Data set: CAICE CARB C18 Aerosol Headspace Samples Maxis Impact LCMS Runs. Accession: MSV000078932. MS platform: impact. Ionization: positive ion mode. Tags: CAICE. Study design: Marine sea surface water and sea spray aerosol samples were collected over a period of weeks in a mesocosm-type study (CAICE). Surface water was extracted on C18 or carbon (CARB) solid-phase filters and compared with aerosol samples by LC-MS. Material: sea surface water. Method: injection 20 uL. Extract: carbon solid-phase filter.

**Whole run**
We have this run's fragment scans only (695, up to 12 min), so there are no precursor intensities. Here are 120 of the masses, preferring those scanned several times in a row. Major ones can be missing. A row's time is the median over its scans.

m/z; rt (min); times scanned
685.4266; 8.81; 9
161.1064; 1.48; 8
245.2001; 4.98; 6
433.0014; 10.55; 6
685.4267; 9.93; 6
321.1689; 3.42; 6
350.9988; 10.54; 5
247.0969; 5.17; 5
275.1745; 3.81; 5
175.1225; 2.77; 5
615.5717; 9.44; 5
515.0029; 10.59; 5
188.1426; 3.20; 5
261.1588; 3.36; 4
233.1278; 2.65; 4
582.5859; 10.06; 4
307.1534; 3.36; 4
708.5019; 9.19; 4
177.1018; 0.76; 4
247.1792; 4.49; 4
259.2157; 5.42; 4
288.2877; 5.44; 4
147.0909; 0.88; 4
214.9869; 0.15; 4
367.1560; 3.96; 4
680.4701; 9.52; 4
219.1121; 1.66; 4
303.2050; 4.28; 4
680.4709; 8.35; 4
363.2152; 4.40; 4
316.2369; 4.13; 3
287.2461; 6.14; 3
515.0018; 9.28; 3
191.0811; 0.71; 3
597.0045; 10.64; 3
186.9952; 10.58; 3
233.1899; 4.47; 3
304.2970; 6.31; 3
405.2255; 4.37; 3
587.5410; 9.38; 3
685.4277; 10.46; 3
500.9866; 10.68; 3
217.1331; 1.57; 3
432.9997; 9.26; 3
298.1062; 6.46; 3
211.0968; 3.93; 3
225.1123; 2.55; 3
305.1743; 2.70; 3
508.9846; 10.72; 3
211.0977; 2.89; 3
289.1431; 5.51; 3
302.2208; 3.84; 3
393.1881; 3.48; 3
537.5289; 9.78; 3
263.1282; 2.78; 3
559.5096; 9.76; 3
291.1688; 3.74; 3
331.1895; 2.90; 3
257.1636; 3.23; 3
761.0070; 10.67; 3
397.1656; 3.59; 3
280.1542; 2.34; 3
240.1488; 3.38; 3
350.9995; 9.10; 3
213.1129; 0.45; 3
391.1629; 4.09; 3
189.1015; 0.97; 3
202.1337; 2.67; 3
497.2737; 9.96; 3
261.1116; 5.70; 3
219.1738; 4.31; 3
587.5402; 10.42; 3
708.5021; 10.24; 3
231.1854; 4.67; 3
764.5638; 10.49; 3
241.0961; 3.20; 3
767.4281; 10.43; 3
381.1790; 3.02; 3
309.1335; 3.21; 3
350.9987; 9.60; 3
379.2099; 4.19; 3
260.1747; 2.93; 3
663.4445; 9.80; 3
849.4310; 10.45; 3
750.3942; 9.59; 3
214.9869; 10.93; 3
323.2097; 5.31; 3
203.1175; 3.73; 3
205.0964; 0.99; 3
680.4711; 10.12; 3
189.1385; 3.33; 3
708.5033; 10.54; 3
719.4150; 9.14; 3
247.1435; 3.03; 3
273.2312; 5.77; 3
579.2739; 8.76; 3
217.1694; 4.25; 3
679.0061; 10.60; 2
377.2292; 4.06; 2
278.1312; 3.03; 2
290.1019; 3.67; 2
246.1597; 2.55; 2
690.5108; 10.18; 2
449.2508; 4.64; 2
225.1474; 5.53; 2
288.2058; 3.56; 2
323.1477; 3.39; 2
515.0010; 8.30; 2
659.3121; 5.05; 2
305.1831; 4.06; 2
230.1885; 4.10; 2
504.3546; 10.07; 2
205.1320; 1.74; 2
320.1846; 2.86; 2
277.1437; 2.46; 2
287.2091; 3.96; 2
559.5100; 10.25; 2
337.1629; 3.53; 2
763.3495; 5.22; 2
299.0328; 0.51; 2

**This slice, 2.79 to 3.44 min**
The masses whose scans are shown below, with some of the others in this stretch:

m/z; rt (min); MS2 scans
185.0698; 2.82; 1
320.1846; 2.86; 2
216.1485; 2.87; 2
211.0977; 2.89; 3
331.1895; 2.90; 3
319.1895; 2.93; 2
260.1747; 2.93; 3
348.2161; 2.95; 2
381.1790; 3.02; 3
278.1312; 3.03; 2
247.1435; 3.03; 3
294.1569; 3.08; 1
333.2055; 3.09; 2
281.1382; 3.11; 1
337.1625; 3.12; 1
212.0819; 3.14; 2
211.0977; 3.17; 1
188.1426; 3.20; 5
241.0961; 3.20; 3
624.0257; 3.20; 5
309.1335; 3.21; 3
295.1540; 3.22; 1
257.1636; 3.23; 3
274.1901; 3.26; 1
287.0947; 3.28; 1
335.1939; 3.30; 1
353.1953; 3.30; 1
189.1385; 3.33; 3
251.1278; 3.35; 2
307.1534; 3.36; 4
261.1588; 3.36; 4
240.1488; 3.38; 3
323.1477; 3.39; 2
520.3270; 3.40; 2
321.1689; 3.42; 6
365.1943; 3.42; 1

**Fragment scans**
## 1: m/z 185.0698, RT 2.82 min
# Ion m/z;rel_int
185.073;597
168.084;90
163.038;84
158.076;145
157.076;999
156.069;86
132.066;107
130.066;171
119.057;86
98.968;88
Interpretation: Ion C11H9N2O+, likely [M+H]+ of C11H8N2O; structure open. (p = 0.94).
Assigned peaks: m/z 130.066 C9H8N+ loss of C2HNO | m/z 157.076 C10H9N2+ loss of CO | m/z 185.073 precursor
Structure candidates for C11H8N2O [M+H]+, most likely first: Fuberidazole, c1coc(-c2nc3ccccc3[nH]2)c1 (0.44) | other (0.56)

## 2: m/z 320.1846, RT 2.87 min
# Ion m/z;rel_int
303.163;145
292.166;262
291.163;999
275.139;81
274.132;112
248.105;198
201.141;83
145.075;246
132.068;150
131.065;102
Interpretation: No annotation.

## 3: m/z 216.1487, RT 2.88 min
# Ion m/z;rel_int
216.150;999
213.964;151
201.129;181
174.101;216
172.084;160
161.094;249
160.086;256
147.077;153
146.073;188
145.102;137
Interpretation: Ion formula probably C13H18N3+.

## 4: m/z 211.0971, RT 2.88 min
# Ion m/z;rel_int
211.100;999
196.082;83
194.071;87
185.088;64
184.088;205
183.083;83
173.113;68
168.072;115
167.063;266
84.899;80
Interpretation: The ion is C12H11N4+. This scan alone may not settle the call.

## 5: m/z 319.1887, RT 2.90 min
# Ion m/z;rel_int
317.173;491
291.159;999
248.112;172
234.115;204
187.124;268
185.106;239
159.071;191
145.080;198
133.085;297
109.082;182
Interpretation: Mass differences fit C2H4 to 291.159.

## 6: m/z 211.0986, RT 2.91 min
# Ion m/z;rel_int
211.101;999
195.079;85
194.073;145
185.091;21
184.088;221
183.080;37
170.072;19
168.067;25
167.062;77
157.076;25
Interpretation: Mass differences fit NH3 to 194.073, HCN to 184.088. Ranked ion formulas (unconfirmed): C12H11N4+, score 0.71; C11H16ClN2+, score 0.28. If right, neutral C12H10N4, [M+H]+. Under C12H11N4+: fragments: 194.073 C12H8N3+, 184.088 C11H10N3+, 170.072 C10H8N3+, 167.062 C11H7N2+, 157.076 C10H9N2+. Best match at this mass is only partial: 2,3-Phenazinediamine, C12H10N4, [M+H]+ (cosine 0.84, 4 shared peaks).

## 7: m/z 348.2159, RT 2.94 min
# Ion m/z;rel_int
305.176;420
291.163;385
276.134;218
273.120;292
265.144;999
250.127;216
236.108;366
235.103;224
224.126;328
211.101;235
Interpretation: Ranked ion formulas (unconfirmed): C20H30NO4+, score 0.59. Under C20H30NO4+: peaks explained: 305.176 C18H25O4+, 265.144 C15H21O4+, 224.126 C12H18NO3+.

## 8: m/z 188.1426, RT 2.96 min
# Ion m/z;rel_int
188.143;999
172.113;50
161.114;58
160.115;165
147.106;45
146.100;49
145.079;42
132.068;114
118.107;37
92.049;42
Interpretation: Ion formula probably C13H18N+.

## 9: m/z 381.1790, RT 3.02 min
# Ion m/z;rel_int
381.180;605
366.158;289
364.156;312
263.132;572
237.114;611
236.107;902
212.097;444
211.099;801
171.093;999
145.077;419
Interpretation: Ion formula probably C22H25N2O4+. (p = 0.58).
Assigned peaks: m/z 145.077 C9H9N2+ | m/z 171.093 C11H11N2+ | m/z 236.107 C16H14NO+ | m/z 237.114 C13H17O4+ | m/z 364.156 C22H22NO4+ loss of NH3 | m/z 381.180 precursor

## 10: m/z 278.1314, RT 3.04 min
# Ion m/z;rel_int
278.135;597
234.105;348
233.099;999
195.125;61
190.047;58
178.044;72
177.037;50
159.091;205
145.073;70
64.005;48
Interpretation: Ranked ion formulas (unconfirmed): C14H20N3OS+, score 0.44.

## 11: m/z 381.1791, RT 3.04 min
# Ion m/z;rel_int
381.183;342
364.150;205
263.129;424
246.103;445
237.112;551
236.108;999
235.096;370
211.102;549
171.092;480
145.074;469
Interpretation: Ion formula probably C22H25N2O4+. (p = 0.57).
Assigned peaks: m/z 145.074 C9H9N2+ | m/z 171.092 C11H11N2+ | m/z 235.096 C13H15O4+ | m/z 236.108 C16H14NO+ | m/z 237.112 C13H17O4+ | m/z 263.129 C15H19O4+ | m/z 364.150 C22H22NO4+ loss of NH3 | m/z 381.183 precursor

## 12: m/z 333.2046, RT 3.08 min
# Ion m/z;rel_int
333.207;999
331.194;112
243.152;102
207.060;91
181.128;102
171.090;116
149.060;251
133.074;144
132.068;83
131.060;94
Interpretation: Ion formula probably C21H25N4+.

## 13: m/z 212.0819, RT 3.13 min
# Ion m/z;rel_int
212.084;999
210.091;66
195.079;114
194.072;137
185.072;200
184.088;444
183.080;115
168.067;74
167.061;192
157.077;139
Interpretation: Ion C12H10N3O+, likely [M+H]+ of C12H9N3O; structure open. (p = 0.98).
Assigned peaks: m/z 157.077 C10H9N2+ loss of C2HNO | m/z 167.061 C11H7N2+ loss of CH3NO | m/z 184.088 C11H10N3+ loss of CO | m/z 185.072 C11H9N2O+ loss of HCN | m/z 194.072 C12H8N3+ loss of H2O | m/z 212.084 precursor

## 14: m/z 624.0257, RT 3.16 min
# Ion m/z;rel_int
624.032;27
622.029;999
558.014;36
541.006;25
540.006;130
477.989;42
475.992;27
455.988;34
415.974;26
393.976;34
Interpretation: Likely inorganic or metal-containing ion. This scan alone may not settle the call. (p = 0.60)

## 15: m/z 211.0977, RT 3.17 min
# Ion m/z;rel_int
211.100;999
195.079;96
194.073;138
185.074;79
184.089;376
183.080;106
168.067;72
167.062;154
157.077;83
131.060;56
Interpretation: Tentatively 2,3-Phenazinediamine, Nc1cc2nc3ccccc3nc2cc1N or a related isomer (C12H10N4, [M+H]+). (p = 0.55). Likely class: Diazanaphthalenes.
Assigned peaks: m/z 131.060 C8H7N2+ loss of C4H4N2 | m/z 157.077 C10H9N2+ loss of C2H2N2 | m/z 167.062 C11H7N2+ loss of CH4N2 | m/z 184.089 C11H10N3+ loss of HCN | m/z 194.073 C12H8N3+ loss of NH3 | m/z 211.100 precursor
Structure candidates for C12H10N4 [M+H]+, most likely first: 2,3-Phenazinediamine, Nc1cc2nc3ccccc3nc2cc1N (0.46) | phenazine-2,8-diamine, Nc1ccc2nc3ccc(N)cc3nc2c1 (0.05) | phenazine-2,7-diamine, Nc1ccc2nc3cc(N)ccc3nc2c1 (0.05) | phenazine-1,3-diamine, Nc1cc(N)c2nc3ccccc3nc2c1 (0.03) | other (0.41)

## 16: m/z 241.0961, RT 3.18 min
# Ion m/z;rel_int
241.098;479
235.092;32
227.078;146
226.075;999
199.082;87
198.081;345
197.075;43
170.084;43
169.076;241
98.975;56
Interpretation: Ion C14H13N2O2+, likely [M+H]+ of C14H12N2O2; structure open. This scan alone may not settle the call. (p = 0.77).
Assigned peaks: m/z 169.076 C11H9N2+ loss of C3H4O2 | m/z 241.098 precursor

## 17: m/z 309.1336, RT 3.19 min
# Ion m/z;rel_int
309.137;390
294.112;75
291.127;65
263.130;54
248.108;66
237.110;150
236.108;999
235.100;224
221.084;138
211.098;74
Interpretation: Likely metal adduct ion. (p = 0.65)

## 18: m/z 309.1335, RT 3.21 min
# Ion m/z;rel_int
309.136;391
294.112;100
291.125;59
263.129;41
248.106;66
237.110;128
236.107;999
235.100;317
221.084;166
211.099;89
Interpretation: Likely metal adduct ion. (p = 0.65)

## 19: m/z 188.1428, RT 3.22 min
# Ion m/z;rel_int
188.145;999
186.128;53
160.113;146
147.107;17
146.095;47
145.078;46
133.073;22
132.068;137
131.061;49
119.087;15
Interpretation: Ion C13H18N+, likely [M+H]+ of C13H17N; structure open.

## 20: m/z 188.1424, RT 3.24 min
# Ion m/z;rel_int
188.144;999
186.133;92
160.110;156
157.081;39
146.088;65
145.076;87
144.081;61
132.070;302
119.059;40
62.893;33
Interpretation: The ion is C13H18N+. This scan alone may not settle the call.

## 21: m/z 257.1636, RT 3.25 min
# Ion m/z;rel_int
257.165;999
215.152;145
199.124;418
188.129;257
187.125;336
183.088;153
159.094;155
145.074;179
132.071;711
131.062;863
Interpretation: Ion formula probably C16H21N2O+. This scan alone may not settle the call.

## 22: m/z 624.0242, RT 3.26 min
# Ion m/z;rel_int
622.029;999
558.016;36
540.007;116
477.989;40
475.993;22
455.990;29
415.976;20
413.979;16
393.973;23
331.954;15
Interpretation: Likely inorganic or metal-containing ion. This scan alone may not settle the call. (p = 0.66)

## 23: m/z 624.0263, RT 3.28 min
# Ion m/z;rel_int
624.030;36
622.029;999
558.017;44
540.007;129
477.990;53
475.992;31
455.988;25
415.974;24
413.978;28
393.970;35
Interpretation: Likely inorganic or metal-containing ion. This scan alone may not settle the call. (p = 0.58)

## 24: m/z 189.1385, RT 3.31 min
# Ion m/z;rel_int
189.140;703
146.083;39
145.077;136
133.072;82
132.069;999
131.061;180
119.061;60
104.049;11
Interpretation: Tentatively 2-pentyl-1H-benzimidazole, CCCCCc1nc2ccccc2[nH]1 or a related isomer (C12H16N2, [M+H]+). (p = 0.50).
Assigned peaks: m/z 119.061 C7H7N2+ loss of C5H10 | m/z 131.061 C8H7N2+ loss of C4H10 | m/z 145.077 C9H9N2+ loss of C3H8 | m/z 189.140 precursor
Structure candidates for C12H16N2 [M+H]+, most likely first: 2-pentyl-1H-benzimidazole, CCCCCc1nc2ccccc2[nH]1 (0.30) | 2-(3-methylbutyl)-1H-benzimidazole, CC(C)CCc1nc2ccccc2[nH]1 (0.06) | other (0.64)

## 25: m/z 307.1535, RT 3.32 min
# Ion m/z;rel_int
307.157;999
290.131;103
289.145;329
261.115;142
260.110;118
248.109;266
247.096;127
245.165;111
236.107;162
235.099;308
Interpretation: Mass differences fit NH3 to 290.131, H2O to 289.145, C2H6O to 261.115. Ranked ion formulas (unconfirmed): C18H19N4O+, score 0.73. If right, neutral C18H18N4O, [M+H]+. Under C18H19N4O+: assigned ions: 290.131 C18H16N3O+, 289.145 C18H17N4+, 261.115 C16H13N4+, 248.109 C17H14NO+, 247.096 C15H11N4+, 236.107 C16H14NO+, 235.099 C14H11N4+.

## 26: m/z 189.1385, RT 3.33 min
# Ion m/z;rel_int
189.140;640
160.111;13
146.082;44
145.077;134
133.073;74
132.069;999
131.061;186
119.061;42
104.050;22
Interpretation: Tentatively 2-pentyl-1H-benzimidazole, CCCCCc1nc2ccccc2[nH]1 or a related isomer (C12H16N2, [M+H]+). (p = 0.50).
Assigned peaks: m/z 119.061 C7H7N2+ loss of C5H10 | m/z 131.061 C8H7N2+ loss of C4H10 | m/z 145.077 C9H9N2+ loss of C3H8 | m/z 189.140 precursor
Structure candidates for C12H16N2 [M+H]+, most likely first: 2-pentyl-1H-benzimidazole, CCCCCc1nc2ccccc2[nH]1 (0.30) | 2-(3-methylbutyl)-1H-benzimidazole, CC(C)CCc1nc2ccccc2[nH]1 (0.06) | other (0.64)

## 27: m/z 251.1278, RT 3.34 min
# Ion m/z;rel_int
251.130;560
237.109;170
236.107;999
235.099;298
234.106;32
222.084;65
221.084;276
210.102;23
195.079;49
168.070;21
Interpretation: Ion C15H15N4+, likely [M+H]+ of C15H14N4; structure open. (p = 0.89).
Assigned peaks: m/z 221.084 C13H9N4+ loss of C2H6 | m/z 235.099 C14H11N4+ loss of CH4 | m/z 251.130 precursor

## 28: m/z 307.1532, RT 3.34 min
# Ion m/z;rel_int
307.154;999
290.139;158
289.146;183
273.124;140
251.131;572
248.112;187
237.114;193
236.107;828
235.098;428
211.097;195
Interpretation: Ion formula probably C15H24NaO5+. The call may need more than this one scan.

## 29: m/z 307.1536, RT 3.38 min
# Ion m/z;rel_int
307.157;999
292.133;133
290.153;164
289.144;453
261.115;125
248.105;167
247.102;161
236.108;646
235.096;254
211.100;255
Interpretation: Mass differences fit H2O to 289.144, C2H6O to 261.115. Ranked ion formulas (unconfirmed): C18H19N4O+, score 0.60. If right, neutral C18H18N4O, [M+H]+. Under C18H19N4O+: peaks explained: 289.144 C18H17N4+, 261.115 C16H13N4+, 248.105 C17H14NO+, 236.108 C16H14NO+, 235.096 C14H11N4+.

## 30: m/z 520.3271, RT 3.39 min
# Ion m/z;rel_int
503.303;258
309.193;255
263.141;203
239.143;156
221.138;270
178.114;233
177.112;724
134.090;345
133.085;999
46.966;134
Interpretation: [M+NH4]+ of C22H46O12, probably undecaethylene glycol, OCCOCCOCCOCCOCCOCCOCCOCCOCCOCCOCCO. (p = 0.85).
Assigned peaks: m/z 133.085 C6H13O3+ (*CCOCCOCCO) | m/z 177.112 C8H17O4+ (*CCOCCOCCOCCO) | m/z 221.138 C10H21O5+ (*CCOCCOCCOCCOCCO) | m/z 239.143 C17H19O+ | m/z 263.141 C19H19O+ | m/z 503.303 C22H47O12+ loss of NH3
Structure candidates for C22H46O12 [M+NH4]+, most likely first: undecaethylene glycol, OCCOCCOCCOCCOCCOCCOCCOCCOCCOCCOCCO (0.85) | other (0.15)

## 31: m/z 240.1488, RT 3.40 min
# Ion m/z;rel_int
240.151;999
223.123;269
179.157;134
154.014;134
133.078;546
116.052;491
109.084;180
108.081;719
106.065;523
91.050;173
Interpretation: Ditolylguanidine, Cc1ccccc1N=C(N)Nc1ccccc1C; C15H17N3, [M+H]+. No standard was run.

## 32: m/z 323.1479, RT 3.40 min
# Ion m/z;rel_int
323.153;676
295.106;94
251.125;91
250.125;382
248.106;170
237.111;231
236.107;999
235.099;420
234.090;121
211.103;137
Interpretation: Likely metal adduct ion. (p = 0.56)

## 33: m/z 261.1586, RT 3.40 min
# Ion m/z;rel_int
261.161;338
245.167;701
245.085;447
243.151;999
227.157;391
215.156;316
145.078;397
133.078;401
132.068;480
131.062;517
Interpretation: Ion formula probably C15H21N2O2+. (p = 0.69).
Assigned peaks: m/z 131.062 C8H7N2+ | m/z 133.078 C8H9N2+ | m/z 215.156 C14H19N2+ loss of CH2O2 | m/z 243.151 C15H19N2O+ loss of H2O | m/z 261.161 precursor

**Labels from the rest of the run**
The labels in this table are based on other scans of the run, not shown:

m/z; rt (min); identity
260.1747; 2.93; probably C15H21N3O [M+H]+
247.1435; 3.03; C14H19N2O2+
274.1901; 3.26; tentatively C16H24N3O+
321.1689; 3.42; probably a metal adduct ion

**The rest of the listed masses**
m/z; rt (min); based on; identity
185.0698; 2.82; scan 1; probably C11H8N2O [M+H]+
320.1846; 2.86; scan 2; unassigned
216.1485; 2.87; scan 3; tentatively C13H18N3+
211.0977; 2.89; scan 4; probably C12H11N4+
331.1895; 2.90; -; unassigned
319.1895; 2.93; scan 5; unassigned
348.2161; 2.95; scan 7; unassigned
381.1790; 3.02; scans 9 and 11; tentatively C22H25N2O4+
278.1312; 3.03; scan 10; unassigned
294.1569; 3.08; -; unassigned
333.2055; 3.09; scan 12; tentatively C21H25N4+
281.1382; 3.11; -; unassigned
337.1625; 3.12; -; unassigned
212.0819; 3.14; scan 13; probably C12H9N3O [M+H]+
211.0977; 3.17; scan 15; tentatively 2,3-Phenazinediamine or an isomer, C12H10N4 [M+H]+
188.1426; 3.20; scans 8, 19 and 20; probably C13H17N [M+H]+
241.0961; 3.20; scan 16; probably C14H12N2O2 [M+H]+
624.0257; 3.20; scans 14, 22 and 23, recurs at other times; probably an inorganic or metal-containing ion (perhaps background, or a peak's tail)
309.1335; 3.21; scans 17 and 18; probably a metal adduct ion
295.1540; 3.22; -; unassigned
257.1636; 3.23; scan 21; tentatively C16H21N2O+
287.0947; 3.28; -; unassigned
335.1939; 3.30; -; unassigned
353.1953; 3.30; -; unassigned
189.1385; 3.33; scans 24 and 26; tentatively 2-pentyl-1H-benzimidazole or an isomer, C12H16N2 [M+H]+
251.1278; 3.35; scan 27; probably C15H14N4 [M+H]+
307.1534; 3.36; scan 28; tentatively C15H24NaO5+
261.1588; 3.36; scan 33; tentatively C15H21N2O2+
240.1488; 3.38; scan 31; likely Ditolylguanidine, C15H17N3 [M+H]+, usually a lab contaminant
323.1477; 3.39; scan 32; probably a metal adduct ion
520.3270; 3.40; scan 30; likely undecaethylene glycol, C22H46O12 [M+NH4]+, usually a lab contaminant
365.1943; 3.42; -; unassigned